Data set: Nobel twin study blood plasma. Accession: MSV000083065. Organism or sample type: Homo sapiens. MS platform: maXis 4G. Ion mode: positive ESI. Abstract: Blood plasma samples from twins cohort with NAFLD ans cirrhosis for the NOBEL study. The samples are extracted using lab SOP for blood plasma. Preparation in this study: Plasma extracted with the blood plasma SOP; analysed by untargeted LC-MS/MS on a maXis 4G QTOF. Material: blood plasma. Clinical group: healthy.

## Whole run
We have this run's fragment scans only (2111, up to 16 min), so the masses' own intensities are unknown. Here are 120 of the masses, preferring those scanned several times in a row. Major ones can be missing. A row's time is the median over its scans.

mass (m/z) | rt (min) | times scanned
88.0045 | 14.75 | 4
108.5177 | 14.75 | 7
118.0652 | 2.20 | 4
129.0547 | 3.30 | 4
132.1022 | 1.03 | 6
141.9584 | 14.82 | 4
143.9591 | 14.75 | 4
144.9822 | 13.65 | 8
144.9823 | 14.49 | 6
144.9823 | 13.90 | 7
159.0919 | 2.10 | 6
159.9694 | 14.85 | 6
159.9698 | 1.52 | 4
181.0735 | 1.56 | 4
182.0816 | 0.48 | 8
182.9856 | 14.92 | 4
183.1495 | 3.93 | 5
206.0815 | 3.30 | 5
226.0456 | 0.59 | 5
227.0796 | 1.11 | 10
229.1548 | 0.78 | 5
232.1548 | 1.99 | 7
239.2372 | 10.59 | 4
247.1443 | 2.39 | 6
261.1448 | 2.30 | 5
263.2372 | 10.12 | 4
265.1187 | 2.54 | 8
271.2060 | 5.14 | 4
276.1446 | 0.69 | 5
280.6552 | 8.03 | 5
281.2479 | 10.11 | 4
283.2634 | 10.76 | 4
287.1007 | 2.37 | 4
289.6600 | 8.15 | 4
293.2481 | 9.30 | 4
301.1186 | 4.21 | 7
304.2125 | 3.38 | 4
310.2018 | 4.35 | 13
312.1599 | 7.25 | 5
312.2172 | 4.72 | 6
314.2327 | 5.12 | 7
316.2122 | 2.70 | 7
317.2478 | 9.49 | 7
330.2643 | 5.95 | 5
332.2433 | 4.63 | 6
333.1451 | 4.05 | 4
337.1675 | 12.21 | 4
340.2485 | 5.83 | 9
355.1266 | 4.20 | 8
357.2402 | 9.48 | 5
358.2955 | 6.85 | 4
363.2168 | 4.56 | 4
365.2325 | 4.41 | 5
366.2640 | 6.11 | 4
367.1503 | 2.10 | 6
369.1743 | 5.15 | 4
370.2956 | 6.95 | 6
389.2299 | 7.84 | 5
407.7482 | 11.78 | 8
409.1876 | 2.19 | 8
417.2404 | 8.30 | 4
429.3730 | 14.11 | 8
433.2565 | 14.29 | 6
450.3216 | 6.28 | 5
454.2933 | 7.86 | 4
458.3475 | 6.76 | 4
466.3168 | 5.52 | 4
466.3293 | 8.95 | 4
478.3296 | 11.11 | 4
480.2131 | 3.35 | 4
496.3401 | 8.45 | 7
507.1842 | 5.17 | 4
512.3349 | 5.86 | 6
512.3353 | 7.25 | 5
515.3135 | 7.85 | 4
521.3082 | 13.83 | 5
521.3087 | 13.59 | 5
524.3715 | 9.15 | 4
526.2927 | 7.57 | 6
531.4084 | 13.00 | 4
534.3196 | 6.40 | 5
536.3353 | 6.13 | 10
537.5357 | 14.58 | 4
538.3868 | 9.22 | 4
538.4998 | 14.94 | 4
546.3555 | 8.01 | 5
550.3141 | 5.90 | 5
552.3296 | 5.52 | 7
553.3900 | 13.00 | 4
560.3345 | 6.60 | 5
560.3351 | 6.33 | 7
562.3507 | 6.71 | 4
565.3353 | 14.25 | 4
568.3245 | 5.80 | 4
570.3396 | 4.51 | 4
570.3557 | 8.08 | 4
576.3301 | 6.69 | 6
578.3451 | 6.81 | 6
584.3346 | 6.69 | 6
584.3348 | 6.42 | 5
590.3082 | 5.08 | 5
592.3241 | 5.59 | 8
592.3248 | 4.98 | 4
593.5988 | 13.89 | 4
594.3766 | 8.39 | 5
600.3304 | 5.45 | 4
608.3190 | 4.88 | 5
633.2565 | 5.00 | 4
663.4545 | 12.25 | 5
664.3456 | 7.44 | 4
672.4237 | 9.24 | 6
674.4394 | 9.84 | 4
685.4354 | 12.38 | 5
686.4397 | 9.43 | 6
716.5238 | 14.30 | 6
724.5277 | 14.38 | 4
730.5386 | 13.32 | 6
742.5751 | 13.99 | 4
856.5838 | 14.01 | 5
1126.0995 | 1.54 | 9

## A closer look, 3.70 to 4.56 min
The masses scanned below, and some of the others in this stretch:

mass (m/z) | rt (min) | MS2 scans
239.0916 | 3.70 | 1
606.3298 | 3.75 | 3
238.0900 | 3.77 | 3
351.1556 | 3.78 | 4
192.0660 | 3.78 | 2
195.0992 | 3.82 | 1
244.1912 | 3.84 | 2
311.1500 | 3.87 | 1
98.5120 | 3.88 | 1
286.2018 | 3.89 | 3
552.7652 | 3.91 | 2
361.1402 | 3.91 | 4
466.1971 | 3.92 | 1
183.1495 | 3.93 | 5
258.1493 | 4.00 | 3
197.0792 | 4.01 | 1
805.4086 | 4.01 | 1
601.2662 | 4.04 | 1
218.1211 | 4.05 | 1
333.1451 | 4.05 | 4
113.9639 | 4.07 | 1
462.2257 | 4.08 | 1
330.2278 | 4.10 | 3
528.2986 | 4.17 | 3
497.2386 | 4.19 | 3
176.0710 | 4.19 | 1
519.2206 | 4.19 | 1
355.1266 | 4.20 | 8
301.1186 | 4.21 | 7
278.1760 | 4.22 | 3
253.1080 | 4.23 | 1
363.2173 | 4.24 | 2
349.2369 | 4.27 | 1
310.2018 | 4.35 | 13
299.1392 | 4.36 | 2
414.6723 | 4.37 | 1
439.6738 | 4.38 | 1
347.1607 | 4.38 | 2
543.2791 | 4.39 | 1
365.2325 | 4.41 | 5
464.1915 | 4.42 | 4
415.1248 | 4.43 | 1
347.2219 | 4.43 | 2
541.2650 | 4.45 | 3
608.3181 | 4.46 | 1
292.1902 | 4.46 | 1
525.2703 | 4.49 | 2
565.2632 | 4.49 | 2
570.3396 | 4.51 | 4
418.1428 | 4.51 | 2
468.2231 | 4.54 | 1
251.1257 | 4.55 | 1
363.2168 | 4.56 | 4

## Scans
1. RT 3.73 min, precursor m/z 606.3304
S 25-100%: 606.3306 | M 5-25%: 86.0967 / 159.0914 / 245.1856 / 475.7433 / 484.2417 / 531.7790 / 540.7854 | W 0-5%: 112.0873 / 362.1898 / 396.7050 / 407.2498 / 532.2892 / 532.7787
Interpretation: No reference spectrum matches. No confident formula. Low-mass fragments fit 159.0914 C10H11N2+, 86.0967 C5H12N+.

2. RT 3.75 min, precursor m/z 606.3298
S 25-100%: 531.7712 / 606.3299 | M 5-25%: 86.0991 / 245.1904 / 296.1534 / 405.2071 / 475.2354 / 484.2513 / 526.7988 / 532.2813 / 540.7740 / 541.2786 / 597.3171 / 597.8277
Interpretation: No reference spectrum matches. No confident formula.

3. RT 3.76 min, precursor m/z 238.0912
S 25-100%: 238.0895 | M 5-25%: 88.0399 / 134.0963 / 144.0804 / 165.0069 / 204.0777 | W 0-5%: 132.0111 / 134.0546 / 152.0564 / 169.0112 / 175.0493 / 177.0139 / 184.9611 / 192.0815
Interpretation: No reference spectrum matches. No confident formula. Low-mass fragments fit 144.0804 C10H10N+, 134.0963 C9H12N+, 88.0399 C3H6NO2+.

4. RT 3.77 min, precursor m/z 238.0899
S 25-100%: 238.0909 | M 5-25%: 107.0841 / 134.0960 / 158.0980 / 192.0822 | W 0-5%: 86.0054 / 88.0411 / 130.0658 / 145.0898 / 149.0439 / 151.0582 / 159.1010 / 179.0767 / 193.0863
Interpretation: Tentative composition C12H16NO2S+.

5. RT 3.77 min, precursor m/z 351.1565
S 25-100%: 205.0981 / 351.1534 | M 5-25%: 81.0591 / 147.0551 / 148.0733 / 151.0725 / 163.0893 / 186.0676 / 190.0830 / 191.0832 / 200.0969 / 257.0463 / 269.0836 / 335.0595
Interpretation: Tentative composition C17H23N2O6+. This scan alone may not settle the call.

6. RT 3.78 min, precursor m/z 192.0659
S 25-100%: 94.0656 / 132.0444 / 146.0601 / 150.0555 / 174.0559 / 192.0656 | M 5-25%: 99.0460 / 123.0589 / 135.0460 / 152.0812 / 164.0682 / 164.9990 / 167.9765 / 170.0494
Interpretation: Ion formula C10H10NO3+; adduct and structure open.

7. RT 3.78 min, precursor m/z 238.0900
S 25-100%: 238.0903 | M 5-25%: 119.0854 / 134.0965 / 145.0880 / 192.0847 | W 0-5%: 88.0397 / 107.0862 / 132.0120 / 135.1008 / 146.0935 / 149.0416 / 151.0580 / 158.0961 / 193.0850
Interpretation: Tentatively 2-(3,4-dimethylphenyl)-1,3-thiazolidine-4-carboxylic acid, Cc1ccc(C2NC(C(=O)O)CS2)cc1C or a related isomer (C12H15NO2S, [M+H]+). Confidence 0.51.
Peaks:
  88.0397: C3H6NO2+ (C9H10S lost)
  107.0862: C8H11+ (C4H5NO2S lost)
  119.0854: C9H11+ (C3H5NO2S lost)
  132.0120: C4H6NO2S+ (C8H10 lost)
  134.0965: C9H12N+ (C3H4O2S lost)
  145.0880: C10H11N+•
  149.0416: C9H9S+ (C3H7NO2 lost)
  151.0580: C9H11S+ (C3H5NO2 lost)
  158.0961: C11H12N+ (CH4O2S lost)
  192.0847: C11H14NS+ (CH2O2 lost)
  238.0903: C12H16NO2S+ (precursor)

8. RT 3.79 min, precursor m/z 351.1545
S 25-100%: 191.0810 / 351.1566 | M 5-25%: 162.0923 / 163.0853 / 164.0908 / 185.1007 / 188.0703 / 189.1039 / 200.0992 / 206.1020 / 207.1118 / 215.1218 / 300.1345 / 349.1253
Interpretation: Tentative composition C17H23N2O6+. This scan alone may not settle the call.

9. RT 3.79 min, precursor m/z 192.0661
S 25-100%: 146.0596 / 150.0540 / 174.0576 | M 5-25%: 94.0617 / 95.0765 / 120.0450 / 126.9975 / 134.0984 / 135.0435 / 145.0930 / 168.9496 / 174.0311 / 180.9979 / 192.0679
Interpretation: Ion C10H10NO3+, likely [M+H]+ of C10H9NO3; structure open. Confidence 0.83.
Peaks:
  120.0450: C7H6NO+ (C3H4O2 lost)
  135.0435: C8H7O2+ (C2H3NO lost)
  146.0596: C9H8NO+ (CH2O2 lost)
  150.0540: C8H8NO2+ (C2H2O lost)
  174.0311: C10H6O3+•

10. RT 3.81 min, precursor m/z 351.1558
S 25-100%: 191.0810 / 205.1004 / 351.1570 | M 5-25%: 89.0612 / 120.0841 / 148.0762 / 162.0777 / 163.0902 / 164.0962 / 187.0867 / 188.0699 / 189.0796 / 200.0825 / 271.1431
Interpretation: Tentative composition C17H23N2O6+. This scan alone may not settle the call.

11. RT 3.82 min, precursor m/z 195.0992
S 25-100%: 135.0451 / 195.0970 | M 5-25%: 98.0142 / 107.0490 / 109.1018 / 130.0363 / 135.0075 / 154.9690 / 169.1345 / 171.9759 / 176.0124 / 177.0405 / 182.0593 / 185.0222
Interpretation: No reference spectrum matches. No confident formula. Low-mass fragments fit 109.1018 C8H13+.

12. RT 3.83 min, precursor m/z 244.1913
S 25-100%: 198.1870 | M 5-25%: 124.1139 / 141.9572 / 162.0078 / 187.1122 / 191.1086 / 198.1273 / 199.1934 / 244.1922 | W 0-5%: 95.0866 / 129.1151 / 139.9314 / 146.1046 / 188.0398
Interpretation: Ion formula C13H26NO3+; adduct and structure open. This scan alone may not settle the call.

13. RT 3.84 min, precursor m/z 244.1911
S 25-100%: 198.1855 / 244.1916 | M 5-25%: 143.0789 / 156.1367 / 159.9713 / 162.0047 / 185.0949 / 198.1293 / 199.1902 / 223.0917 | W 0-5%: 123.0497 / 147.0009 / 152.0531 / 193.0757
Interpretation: Ion formula C13H26NO3+; adduct and structure open. Confidence 0.98.
Peaks:
  198.1855: C12H24NO+ (CH2O2 lost)
  244.1916: C13H26NO3+ (precursor)

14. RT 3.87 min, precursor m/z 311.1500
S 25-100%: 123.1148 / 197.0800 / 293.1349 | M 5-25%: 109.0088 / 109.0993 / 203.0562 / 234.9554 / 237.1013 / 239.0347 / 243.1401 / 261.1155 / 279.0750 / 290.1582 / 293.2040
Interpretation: Tentative composition C16H23O6+. This scan alone may not settle the call. Some main peaks are unassigned, so the spectrum may be mixed.

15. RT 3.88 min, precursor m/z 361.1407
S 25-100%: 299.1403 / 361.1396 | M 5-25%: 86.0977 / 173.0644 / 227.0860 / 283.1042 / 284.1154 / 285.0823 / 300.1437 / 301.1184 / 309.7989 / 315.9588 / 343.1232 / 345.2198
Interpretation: Tentative composition C18H21N2O6+. This scan alone may not settle the call.

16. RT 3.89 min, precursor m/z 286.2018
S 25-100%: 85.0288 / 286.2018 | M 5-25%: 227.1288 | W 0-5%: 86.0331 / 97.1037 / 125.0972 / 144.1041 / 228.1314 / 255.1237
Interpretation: Ion formula C15H28NO4+; adduct and structure open. Confidence 1.00. Likely class: Fatty Acyls.
Peaks:
  85.0288: C4H5O2+
  286.2018: C15H28NO4+ (precursor)

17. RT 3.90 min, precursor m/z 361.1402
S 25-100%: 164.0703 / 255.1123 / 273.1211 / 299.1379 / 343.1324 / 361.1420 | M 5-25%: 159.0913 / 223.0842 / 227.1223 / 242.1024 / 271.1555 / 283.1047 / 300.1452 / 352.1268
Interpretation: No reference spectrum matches. No confident formula. Low-mass fragments fit 159.0913 C10H11N2+.

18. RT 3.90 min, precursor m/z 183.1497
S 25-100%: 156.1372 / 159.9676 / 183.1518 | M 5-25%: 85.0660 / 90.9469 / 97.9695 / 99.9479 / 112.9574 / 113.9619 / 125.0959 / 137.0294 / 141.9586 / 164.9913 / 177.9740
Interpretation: Ion formula C10H19N2O+; adduct and structure open. This scan alone may not settle the call.

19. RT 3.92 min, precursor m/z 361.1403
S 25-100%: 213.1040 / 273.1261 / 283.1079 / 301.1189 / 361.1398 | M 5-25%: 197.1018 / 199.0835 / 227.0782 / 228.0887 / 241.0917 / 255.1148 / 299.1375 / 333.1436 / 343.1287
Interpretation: Tentative composition C18H21N2O6+. This scan alone may not settle the call.

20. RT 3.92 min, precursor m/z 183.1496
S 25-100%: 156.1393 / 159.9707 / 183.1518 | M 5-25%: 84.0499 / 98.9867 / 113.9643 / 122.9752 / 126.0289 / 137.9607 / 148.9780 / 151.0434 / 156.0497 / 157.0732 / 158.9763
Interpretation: Ion formula C10H19N2O+; adduct and structure open. This scan alone may not settle the call.

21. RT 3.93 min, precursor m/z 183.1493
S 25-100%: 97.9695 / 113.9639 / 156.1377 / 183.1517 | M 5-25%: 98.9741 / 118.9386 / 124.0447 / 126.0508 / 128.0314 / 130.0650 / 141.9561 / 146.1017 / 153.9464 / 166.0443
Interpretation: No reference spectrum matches. No confident formula. Precursor loses HCN to 156.1377.

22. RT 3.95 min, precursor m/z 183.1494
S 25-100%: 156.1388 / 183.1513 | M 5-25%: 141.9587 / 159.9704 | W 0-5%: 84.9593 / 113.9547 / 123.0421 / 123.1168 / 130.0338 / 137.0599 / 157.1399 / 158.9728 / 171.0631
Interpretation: Ion C10H19N2O+, likely [M+H]+ of C10H18N2O; structure open. This scan alone may not settle the call. Confidence 0.92.
Peaks:
  156.1388: C9H18NO+ (HCN lost)

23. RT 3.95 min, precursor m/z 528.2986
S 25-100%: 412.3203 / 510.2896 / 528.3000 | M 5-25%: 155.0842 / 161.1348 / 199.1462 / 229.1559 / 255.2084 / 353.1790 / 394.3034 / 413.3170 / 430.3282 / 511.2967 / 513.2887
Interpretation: Tentative composition C27H46NO7S+.

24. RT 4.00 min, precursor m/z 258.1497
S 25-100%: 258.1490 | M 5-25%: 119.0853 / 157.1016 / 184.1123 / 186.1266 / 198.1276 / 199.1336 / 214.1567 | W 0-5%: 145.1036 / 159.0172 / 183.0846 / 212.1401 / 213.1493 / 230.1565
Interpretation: Ion formula C16H20NO2+; adduct and structure open. This scan alone may not settle the call.

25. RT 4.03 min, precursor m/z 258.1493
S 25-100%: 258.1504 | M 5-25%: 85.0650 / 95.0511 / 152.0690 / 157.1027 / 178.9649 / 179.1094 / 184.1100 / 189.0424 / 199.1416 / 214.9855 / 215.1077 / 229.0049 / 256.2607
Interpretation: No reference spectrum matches. No confident formula. Low-mass fragments fit 85.0650 C5H9O+.

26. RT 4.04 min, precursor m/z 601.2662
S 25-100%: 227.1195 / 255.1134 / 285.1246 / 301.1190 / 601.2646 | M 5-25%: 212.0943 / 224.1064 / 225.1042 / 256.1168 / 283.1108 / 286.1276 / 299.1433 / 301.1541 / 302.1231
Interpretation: Ion C33H37N4O7+, likely [M+H]+ of C33H36N4O7; structure open. Confidence 0.94.
Peaks:
  212.0943: C13H12N2O+•
  224.1064: C15H14NO+
  255.1134: C15H15N2O2+
  283.1108: C21H15O+
  299.1433: C22H19O+
  301.1190: C16H17N2O4+
  301.1541: C17H21N2O3+
  601.2646: C33H37N4O7+ (precursor)

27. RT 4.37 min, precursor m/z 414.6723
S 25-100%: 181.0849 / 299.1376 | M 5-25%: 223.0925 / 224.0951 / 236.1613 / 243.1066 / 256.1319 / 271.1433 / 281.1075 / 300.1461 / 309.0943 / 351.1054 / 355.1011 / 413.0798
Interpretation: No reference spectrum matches. No confident formula.

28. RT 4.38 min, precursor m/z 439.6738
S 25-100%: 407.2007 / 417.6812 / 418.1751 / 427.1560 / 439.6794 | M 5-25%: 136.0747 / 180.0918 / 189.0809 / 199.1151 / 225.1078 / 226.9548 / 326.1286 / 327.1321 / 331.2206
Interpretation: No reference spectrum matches. No confident formula.

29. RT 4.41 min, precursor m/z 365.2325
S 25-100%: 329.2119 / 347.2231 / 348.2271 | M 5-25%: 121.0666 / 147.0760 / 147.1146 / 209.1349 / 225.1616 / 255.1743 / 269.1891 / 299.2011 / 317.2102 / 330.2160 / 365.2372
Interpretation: Ion formula C21H33O5+; adduct and structure open.

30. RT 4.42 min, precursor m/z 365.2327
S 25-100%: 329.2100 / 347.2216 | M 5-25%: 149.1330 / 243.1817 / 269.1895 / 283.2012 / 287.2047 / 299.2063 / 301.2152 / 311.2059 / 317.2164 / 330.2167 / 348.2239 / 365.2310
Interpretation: [M+H]+ of C21H32O5; best candidate, uncertain: Tetrahydrocortisone, CC12CCC(O)CC1CCC1C2C(=O)CC2(C)C1CCC2(O)C(=O)CO. This scan alone may not settle the call. Confidence 0.52.
Candidates for C21H32O5 [M+H]+, with the chance of each:
  Tetrahydrocortisone, CC12CCC(O)CC1CCC1C2C(=O)CC2(C)C1CCC2(O)C(=O)CO: 52%
  none of these: 48%
Peaks:
  149.1330: C11H17+
  269.1895: C19H25O+
  301.2152: C20H29O2+ (CH2O2 + H2O lost)
  329.2100: C21H29O3+ (2 H2O lost)
  347.2216: C21H31O4+ (H2O lost)
  365.2310: C21H33O5+ (precursor)

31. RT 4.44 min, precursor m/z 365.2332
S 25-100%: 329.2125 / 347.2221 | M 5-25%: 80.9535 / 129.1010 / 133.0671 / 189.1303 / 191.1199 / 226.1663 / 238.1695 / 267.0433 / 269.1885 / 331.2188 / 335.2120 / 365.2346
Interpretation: Tentative composition C21H33O5+.

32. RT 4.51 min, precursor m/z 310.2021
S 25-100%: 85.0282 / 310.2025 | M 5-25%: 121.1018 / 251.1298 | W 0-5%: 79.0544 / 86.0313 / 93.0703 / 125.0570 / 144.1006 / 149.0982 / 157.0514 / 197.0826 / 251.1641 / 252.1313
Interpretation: Ion formula C17H28NO4+; adduct and structure open. This scan alone may not settle the call. Confidence 0.97.
Peaks:
  79.0544: C6H7+
  85.0282: C4H5O2+
  93.0703: C7H9+
  121.1018: C9H13+ (C8H15NO4 lost)
  251.1641: C15H23O3+ (C2H5NO lost)
  310.2025: C17H28NO4+ (precursor)

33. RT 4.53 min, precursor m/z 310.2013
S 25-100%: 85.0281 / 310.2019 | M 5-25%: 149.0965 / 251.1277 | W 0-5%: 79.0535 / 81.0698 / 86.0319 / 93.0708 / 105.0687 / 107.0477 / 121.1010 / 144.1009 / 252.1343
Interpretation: Fragments are those of a acylcarnitine. Mass fits CAR 10:3, C17H27NO4, as [M+H]+. The chain is known only by its carbons and double bonds.
Peaks:
  79.0535: C6H7+
  85.0281: C4H5O2+
  93.0708: C7H9+
  121.1010: C9H13+ (C8H15NO4 lost)
  144.1009: C7H14NO2+ (C10H14O2 lost)
  149.0965: C10H13O+ (C7H15NO3 lost)
  251.1277: C14H19O4+ (C3H9N lost)
  310.2019: C17H28NO4+ (precursor)

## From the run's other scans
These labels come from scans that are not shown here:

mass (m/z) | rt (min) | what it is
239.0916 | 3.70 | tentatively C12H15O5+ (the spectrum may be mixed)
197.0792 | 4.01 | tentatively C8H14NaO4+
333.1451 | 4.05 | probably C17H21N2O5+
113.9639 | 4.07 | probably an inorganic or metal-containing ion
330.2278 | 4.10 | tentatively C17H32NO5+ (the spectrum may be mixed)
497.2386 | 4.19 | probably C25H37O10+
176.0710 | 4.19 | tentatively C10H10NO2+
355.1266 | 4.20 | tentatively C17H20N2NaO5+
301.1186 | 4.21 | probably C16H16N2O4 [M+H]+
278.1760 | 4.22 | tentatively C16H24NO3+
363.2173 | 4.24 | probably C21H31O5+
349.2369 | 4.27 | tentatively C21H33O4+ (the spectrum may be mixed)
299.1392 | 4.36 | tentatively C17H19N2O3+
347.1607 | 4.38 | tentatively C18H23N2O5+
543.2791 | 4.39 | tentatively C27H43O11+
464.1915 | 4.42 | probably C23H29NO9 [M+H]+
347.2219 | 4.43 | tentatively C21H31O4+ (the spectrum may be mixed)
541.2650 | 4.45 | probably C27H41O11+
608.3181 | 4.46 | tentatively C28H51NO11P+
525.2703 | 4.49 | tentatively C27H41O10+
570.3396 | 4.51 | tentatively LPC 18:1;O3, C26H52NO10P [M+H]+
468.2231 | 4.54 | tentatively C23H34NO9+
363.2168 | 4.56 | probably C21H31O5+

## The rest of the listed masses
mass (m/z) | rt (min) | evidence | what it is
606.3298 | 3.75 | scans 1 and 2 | unknown
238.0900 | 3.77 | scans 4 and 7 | tentatively 2-(3,4-dimethylphenyl)-1,3-thiazolidine-4-carboxylic acid or an isomer, C12H15NO2S [M+H]+
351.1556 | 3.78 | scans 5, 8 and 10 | tentatively C17H23N2O6+
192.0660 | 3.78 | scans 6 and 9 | probably C10H9NO3 [M+H]+
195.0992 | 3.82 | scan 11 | unknown
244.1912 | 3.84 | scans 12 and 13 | probably C13H26NO3+
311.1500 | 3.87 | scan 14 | tentatively C16H23O6+ (the spectrum may be mixed)
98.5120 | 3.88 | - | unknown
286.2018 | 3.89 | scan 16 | C15H28NO4+
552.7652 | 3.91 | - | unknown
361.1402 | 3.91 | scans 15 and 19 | tentatively C18H21N2O6+
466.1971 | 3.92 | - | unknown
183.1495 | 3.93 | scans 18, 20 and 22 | probably C10H18N2O [M+H]+
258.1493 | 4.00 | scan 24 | probably C16H20NO2+
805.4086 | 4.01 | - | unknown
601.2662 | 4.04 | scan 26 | probably C33H36N4O7 [M+H]+
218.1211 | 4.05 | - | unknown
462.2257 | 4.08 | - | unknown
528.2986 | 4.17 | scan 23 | tentatively C27H46NO7S+
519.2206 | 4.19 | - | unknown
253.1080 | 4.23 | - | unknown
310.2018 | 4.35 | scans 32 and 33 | CAR 10:3, C17H27NO4 [M+H]+
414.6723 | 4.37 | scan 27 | unknown
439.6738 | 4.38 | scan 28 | unknown
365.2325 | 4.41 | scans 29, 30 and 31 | tentatively Tetrahydrocortisone, C21H32O5 [M+H]+
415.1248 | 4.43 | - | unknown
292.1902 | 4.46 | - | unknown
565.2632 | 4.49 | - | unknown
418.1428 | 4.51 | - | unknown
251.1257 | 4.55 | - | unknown